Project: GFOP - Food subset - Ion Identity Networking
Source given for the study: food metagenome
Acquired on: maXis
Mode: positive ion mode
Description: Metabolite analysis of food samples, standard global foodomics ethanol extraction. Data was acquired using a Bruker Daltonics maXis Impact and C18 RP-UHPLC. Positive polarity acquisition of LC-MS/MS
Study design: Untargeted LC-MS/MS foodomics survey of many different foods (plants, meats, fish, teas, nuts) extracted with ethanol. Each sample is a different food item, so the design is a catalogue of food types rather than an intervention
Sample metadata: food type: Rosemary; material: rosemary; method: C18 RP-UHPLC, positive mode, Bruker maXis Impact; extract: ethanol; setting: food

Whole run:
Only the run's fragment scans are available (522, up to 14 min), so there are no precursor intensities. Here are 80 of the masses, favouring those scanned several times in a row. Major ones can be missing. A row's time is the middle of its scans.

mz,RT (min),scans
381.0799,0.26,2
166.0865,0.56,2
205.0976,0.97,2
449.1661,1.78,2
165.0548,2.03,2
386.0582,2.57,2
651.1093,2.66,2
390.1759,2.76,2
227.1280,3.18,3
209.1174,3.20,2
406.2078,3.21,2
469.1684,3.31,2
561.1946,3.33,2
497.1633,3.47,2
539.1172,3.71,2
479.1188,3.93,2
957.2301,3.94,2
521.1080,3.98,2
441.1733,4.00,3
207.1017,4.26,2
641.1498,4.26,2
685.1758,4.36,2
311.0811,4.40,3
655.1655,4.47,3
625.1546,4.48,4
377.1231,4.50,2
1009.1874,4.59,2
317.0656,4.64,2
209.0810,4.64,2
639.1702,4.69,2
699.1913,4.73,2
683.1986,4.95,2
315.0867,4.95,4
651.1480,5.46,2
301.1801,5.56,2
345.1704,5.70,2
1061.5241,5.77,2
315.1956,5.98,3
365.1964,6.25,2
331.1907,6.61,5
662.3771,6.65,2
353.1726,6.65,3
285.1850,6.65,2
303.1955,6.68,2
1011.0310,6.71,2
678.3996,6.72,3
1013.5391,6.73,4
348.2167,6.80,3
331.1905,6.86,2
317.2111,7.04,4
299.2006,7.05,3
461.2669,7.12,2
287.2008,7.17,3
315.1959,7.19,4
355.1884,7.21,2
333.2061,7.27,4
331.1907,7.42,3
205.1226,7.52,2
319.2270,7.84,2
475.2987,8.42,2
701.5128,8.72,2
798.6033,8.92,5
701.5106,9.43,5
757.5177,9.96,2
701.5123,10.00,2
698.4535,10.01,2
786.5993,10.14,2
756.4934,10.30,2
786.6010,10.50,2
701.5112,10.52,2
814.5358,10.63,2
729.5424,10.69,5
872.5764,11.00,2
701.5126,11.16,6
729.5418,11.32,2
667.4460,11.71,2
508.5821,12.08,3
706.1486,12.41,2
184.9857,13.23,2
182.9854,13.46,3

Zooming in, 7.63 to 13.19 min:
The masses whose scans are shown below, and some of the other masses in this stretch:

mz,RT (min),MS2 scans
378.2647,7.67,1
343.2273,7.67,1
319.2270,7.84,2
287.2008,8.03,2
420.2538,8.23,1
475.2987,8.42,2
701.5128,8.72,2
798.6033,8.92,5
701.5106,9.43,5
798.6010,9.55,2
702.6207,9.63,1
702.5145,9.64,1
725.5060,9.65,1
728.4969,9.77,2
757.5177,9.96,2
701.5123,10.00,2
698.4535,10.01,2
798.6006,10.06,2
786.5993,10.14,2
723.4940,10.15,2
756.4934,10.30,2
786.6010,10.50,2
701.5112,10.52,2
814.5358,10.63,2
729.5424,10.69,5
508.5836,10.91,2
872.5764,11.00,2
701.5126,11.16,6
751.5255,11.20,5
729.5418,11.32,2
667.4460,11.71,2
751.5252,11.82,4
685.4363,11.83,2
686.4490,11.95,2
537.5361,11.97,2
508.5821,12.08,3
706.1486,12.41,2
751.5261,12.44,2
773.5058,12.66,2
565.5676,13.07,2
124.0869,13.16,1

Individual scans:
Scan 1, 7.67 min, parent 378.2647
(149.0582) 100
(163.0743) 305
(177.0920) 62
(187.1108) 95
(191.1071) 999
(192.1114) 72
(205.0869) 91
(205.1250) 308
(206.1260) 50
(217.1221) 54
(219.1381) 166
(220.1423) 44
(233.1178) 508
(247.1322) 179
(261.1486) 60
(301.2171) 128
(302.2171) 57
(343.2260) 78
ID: Ion C22H36NO4+, likely [M+NH4]+ of C22H32O4; structure open.
Assigned peaks:
  343.2260 C22H31O3+ (H2O + NH3 lost)
  301.2171 C20H29O2+ (C2H7NO2 lost)
  261.1486 C16H21O3+
  247.1322 C15H19O3+
  233.1178 C14H17O3+
  219.1381 C14H19O2+
  217.1221 C14H17O2+
  191.1071 C12H15O2+
  187.1108 C13H15O+

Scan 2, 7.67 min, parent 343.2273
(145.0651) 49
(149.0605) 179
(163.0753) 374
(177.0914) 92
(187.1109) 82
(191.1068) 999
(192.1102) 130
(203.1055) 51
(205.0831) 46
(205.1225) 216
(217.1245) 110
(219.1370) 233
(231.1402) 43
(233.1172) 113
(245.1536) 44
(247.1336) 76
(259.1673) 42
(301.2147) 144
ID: Appears at about the same time as scan 1, and the two masses fit one molecule, C22H32O4, as [M+NH4]+ there and [M+H-H2O]+ here. That would make the ion C22H31O3+.
Assigned peaks:
  247.1336 C15H19O3+ (C7H12 lost)
  245.1536 C16H21O2+ (C6H10O lost)
  233.1172 C14H17O3+
  219.1370 C14H19O2+
  205.1225 C13H17O2+
  191.1068 C12H15O2+
  187.1109 C13H15O+
  177.0914 C11H13O2+
  163.0753 C10H11O2+
  149.0605 C9H9O2+
  145.0651 C10H9O+

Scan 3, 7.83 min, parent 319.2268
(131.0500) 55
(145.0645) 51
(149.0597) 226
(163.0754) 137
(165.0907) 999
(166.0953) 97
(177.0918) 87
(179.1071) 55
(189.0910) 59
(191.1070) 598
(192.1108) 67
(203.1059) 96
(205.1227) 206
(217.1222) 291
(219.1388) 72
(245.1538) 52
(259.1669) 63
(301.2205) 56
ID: Ion C20H31O3+, likely [M+H]+ of C20H30O3; structure open. Likely class: Prenol lipids.
Assigned peaks:
  245.1538 C16H21O2+ (C4H10O lost)
  219.1388 C14H19O2+
  217.1222 C14H17O2+
  205.1227 C13H17O2+
  203.1059 C13H15O2+
  191.1070 C12H15O2+
  189.0910 C12H13O2+
  179.1071 C11H15O2+
  177.0918 C11H13O2+
  165.0907 C10H13O2+
  163.0754 C10H11O2+
  149.0597 C9H9O2+
  145.0645 C10H9O+
  131.0500 C9H7O+

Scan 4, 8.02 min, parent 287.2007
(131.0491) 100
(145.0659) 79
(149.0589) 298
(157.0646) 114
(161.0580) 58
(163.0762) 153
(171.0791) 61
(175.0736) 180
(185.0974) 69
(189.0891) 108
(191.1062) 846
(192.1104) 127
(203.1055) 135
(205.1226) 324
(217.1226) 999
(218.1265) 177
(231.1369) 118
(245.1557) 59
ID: Composition C19H27O2+; not identified further. A better scan would help confirm this.
Assigned peaks:
  217.1226 C14H17O2+ (C5H10 lost)
  205.1226 C13H17O2+ (C6H10 lost)
  191.1062 C12H15O2+ (C7H12 lost)
  163.0762 C10H11O2+
  157.0646 C11H9O+
  149.0589 C9H9O2+
  131.0491 C9H7O+

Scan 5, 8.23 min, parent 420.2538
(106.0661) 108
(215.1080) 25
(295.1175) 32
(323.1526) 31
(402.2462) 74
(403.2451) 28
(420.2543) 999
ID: Ion C27H34NO3+, likely [M+H]+ of C27H33NO3; structure open.

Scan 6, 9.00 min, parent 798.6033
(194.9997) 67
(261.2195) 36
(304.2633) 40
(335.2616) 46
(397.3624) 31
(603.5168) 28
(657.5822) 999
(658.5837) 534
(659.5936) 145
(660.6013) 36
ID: Fragments are those of a phosphatidylethanolamine. Mass fits PE 40:3, C45H84NO8P, as [M+H]+.
Assigned peaks:
  657.5822 C43H77O4+

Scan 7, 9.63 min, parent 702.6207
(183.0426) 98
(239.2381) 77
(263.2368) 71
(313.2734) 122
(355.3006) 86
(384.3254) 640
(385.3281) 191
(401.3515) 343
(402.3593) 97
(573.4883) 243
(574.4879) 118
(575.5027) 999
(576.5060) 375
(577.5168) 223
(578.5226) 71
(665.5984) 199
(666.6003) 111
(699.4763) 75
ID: Ion formula probably C44H81N2O4+. The selected precursor is its M+1 isotope peak.

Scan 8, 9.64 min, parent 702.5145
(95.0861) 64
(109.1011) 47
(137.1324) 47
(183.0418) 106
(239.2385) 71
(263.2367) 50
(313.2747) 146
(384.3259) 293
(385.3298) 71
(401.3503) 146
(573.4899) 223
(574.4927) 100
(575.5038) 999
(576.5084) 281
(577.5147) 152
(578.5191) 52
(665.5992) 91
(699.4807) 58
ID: Tentatively 1-palmitoyl-2-linoleoyl-glycero-3-phosphoethanol, CCCCCC=CCC=CCCCCCCCC(=O)OC(COC(=O)CCCCCCCCCCCCCCC)COP(=O)(O)OCC or a related isomer (C39H73O8P, [M+H]+). Likely class: Glycerophospholipids. The selected precursor is its M+1 isotope peak.

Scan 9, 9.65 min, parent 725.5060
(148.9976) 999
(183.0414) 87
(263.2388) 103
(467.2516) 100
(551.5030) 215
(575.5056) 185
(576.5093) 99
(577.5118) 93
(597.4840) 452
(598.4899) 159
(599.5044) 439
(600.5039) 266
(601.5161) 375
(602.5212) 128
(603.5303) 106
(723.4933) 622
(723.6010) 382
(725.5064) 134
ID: Ion C39H75NaO8P+, likely [M+Na]+ of C39H75O8P; structure open. Likely class: Glycerophospholipids.
Assigned peaks:
  725.5064 C39H75NaO8P+ (precursor)
  603.5303 C37H72NaO4+
  601.5161 C37H70NaO4+
  575.5056 C37H67O4+
  467.2516 C23H41NaO6P+
  148.9976 C2H7NaO4P+

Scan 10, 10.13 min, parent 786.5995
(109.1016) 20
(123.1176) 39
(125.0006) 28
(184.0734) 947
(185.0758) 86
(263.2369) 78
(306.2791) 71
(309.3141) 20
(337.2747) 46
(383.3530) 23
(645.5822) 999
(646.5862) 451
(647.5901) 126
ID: Composition C44H85NO8P+; not identified further. Likely class: Glycerophospholipids.
Assigned peaks:
  645.5822 C42H77O4+
  337.2747 C21H37O3+
  306.2791 C20H36NO+
  263.2369 C18H31O+
  184.0734 C5H15NO4P+

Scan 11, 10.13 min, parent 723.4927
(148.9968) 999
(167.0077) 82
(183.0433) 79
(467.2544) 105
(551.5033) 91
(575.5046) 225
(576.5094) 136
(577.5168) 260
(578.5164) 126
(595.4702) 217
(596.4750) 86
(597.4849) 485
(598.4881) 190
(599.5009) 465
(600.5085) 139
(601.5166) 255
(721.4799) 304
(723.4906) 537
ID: Formula candidates: C39H73NaO8P+ 0.16. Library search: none.

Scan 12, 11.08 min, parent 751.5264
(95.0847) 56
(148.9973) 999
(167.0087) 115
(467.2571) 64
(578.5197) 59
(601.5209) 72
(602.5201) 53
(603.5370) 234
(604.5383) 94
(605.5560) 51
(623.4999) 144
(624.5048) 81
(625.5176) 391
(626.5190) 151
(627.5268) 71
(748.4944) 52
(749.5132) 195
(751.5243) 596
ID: Ion C41H77NaO8P+, likely [M+Na]+ of C41H77O8P; structure open. Likely class: Glycerophospholipids.
Assigned peaks:
  751.5243 C41H77NaO8P+ (precursor)
  603.5370 C39H71O4+
  601.5209 C39H69O4+
  167.0087 C2H9NaO5P+
  148.9973 C2H7NaO4P+
  95.0847 C7H11+

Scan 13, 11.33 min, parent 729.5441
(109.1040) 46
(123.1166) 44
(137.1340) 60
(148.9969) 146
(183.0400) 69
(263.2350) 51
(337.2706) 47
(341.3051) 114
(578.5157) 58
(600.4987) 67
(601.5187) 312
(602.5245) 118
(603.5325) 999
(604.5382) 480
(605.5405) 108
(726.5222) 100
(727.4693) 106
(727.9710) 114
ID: Tentatively CCCCCC=CCC=CCCCCCCCC(=O)OC(COC(=O)CCCCCCCCCCCCCCCCC)COP(=O)(O)OCC or a related isomer (C41H77O8P, [M+H]+).
Assigned peaks:
  603.5325 C39H71O4+
  601.5187 C39H69O4+
  341.3051 C21H41O3+
  123.1166 C9H15+

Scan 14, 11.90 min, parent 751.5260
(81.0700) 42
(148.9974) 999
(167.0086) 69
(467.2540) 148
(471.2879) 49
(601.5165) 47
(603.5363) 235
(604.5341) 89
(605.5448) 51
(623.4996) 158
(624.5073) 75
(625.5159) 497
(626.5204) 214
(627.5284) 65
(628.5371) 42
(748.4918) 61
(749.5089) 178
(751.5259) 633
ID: Ion C41H77NaO8P+, likely [M+Na]+ of C41H77O8P; structure open. Likely class: Glycerophospholipids.
Assigned peaks:
  751.5259 C41H77NaO8P+ (precursor)
  603.5363 C39H71O4+
  601.5165 C37H70NaO4+
  471.2879 C25H44O6P+
  467.2540 C23H41NaO6P+
  167.0086 C2H9NaO5P+
  148.9974 C2H7NaO4P+
  81.0700 C6H9+

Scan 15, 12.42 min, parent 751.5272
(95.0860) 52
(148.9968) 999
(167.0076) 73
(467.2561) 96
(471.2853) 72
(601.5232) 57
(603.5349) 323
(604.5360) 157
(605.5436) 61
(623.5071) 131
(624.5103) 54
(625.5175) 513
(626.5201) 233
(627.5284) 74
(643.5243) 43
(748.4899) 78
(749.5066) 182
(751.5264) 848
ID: Ion C41H77NaO8P+, likely [M+Na]+ of C41H77O8P; structure open. Likely class: Glycerophospholipids.
Assigned peaks:
  751.5264 C41H77NaO8P+ (precursor)
  603.5349 C39H71O4+
  167.0076 C2H9NaO5P+
  148.9968 C2H7NaO4P+
  95.0860 C7H11+

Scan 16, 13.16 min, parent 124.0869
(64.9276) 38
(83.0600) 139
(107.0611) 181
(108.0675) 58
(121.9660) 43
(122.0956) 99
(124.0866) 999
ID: Composition C6H10N3+; not identified further.
Assigned peaks:
  124.0866 C6H10N3+ (precursor)
  107.0611 C6H7N2+ (NH3 lost)
  83.0600 C4H7N2+ (C2H3N lost)

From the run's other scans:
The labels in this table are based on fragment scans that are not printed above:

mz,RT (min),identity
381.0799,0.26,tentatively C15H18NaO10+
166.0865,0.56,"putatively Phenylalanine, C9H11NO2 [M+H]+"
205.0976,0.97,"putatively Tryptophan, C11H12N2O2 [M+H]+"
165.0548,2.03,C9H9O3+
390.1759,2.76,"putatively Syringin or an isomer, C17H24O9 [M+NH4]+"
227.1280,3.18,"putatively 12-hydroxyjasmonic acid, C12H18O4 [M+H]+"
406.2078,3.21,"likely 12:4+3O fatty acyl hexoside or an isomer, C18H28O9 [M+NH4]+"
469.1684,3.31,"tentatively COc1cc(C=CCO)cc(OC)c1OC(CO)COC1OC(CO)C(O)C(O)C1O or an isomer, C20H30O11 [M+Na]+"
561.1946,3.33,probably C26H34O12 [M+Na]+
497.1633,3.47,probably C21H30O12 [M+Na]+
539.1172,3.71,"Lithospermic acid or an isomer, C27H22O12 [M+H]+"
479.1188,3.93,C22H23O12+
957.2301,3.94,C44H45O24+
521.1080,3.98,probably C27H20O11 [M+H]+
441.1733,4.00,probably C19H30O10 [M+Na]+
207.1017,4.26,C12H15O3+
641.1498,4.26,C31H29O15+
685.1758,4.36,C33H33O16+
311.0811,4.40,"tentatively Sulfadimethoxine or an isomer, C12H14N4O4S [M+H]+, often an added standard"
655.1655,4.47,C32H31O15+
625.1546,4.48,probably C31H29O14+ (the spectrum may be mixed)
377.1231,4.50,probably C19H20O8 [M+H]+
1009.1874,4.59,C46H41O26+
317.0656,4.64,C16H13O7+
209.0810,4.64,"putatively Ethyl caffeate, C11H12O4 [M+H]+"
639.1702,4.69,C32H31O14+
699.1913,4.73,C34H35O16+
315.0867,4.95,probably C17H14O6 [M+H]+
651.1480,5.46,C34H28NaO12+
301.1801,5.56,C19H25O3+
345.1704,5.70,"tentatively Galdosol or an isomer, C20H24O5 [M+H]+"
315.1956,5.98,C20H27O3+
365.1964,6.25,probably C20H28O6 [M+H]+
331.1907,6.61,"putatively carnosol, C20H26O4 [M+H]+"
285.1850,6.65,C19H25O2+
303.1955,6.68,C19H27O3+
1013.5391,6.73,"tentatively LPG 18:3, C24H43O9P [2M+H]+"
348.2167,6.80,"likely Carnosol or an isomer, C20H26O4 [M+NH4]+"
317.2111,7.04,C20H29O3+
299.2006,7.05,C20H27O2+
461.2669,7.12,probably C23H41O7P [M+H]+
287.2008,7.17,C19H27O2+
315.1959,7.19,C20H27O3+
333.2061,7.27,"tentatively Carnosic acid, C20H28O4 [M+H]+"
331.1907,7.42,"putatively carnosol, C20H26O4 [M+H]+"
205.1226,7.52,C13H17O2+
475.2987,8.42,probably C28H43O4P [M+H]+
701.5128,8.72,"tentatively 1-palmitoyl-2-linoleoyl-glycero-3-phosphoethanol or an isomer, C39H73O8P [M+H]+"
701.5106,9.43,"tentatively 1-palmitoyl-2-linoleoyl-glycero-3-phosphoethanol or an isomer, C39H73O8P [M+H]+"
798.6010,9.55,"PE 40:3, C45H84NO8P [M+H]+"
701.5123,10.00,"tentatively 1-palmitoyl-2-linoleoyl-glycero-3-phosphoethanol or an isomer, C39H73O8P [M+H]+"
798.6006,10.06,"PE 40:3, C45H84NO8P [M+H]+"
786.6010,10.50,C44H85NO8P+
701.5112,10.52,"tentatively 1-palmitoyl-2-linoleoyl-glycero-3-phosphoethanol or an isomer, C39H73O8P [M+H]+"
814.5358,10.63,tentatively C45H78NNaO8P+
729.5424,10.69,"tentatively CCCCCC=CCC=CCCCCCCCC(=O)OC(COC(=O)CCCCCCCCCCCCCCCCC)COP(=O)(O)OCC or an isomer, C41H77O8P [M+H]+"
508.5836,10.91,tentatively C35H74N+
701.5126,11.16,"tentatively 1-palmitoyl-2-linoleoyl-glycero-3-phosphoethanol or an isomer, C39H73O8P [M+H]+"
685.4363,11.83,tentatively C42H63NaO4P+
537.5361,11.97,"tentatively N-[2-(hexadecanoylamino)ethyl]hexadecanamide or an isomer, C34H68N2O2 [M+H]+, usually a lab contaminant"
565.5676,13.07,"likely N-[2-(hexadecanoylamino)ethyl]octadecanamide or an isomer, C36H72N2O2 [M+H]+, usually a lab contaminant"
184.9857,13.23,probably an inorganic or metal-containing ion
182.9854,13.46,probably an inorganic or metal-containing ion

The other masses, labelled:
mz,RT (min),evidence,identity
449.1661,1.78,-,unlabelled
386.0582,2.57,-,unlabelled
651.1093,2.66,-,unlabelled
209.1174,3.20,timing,probably [M+H-H2O]+ of the molecule that gives 227.1280 (putatively 12-hydroxyjasmonic acid)
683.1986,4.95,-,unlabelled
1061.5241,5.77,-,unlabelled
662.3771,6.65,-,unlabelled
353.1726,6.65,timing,probably [M+Na]+ of the molecule that gives 331.1907 (putatively carnosol)
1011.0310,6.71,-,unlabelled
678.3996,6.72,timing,probably [2M+NH4]+ of the molecule that gives 348.2167 (likely Carnosol or an isomer)
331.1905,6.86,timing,probably [M+H]+ of the molecule that gives 348.2167 (likely Carnosol or an isomer)
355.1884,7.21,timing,probably [M+Na]+ of the molecule that gives 333.2061 (tentatively Carnosic acid)
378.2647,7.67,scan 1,probably C22H32O4 [M+NH4]+
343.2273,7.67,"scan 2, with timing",probably [M+H-H2O]+ of the molecule that gives 378.2647 (C22H32O4)
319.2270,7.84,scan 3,probably C20H30O3 [M+H]+
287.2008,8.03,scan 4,probably C19H27O2+
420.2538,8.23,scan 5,probably C27H33NO3 [M+H]+
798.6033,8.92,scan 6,"PE 40:3, C45H84NO8P [M+H]+"
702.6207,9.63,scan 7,perhaps an isotope peak of C44H81N2O4+
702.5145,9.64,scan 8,perhaps an isotope peak of C39H74O8P+
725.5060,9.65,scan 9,probably C39H75O8P [M+Na]+
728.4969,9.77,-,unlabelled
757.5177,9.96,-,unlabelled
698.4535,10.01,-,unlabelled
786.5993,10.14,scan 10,C44H85NO8P+
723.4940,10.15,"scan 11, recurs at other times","unlabelled (perhaps background, or a peak's tail)"
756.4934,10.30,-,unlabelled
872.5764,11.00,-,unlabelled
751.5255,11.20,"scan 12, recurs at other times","probably C41H77O8P [M+Na]+ (perhaps background, or a peak's tail)"
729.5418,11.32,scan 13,"tentatively CCCCCC=CCC=CCCCCCCCC(=O)OC(COC(=O)CCCCCCCCCCCCCCCCC)COP(=O)(O)OCC or an isomer, C41H77O8P [M+H]+"
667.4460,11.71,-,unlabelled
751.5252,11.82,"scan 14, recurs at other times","probably C41H77O8P [M+Na]+ (perhaps background, or a peak's tail)"
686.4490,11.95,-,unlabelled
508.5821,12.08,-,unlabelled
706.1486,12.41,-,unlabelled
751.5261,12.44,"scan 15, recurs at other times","probably C41H77O8P [M+Na]+ (perhaps background, or a peak's tail)"
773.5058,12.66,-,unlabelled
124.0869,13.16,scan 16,C6H10N3+

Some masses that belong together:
- At 3.18 min, 2 masses probably come from one molecule, putatively 12-hydroxyjasmonic acid (C12H18O4): 227.1280 [M+H]+ and 209.1174 [M+H-H2O]+.
- At 6.61 min, 2 masses probably come from one molecule, putatively carnosol (C20H26O4): 331.1907 [M+H]+ and 353.1726 [M+Na]+.
- At 6.80 min, 3 masses probably come from one molecule, likely Carnosol or an isomer (C20H26O4): 348.2167 [M+NH4]+, 331.1905 [M+H]+ and 678.3996 [2M+NH4]+.
- At 7.27 min, 2 masses probably come from one molecule, tentatively Carnosic acid (C20H28O4): 333.2061 [M+H]+ and 355.1884 [M+Na]+.
- At 7.67 min, 2 masses probably come from one molecule, C22H32O4: 378.2647 [M+NH4]+ and 343.2273 [M+H-H2O]+.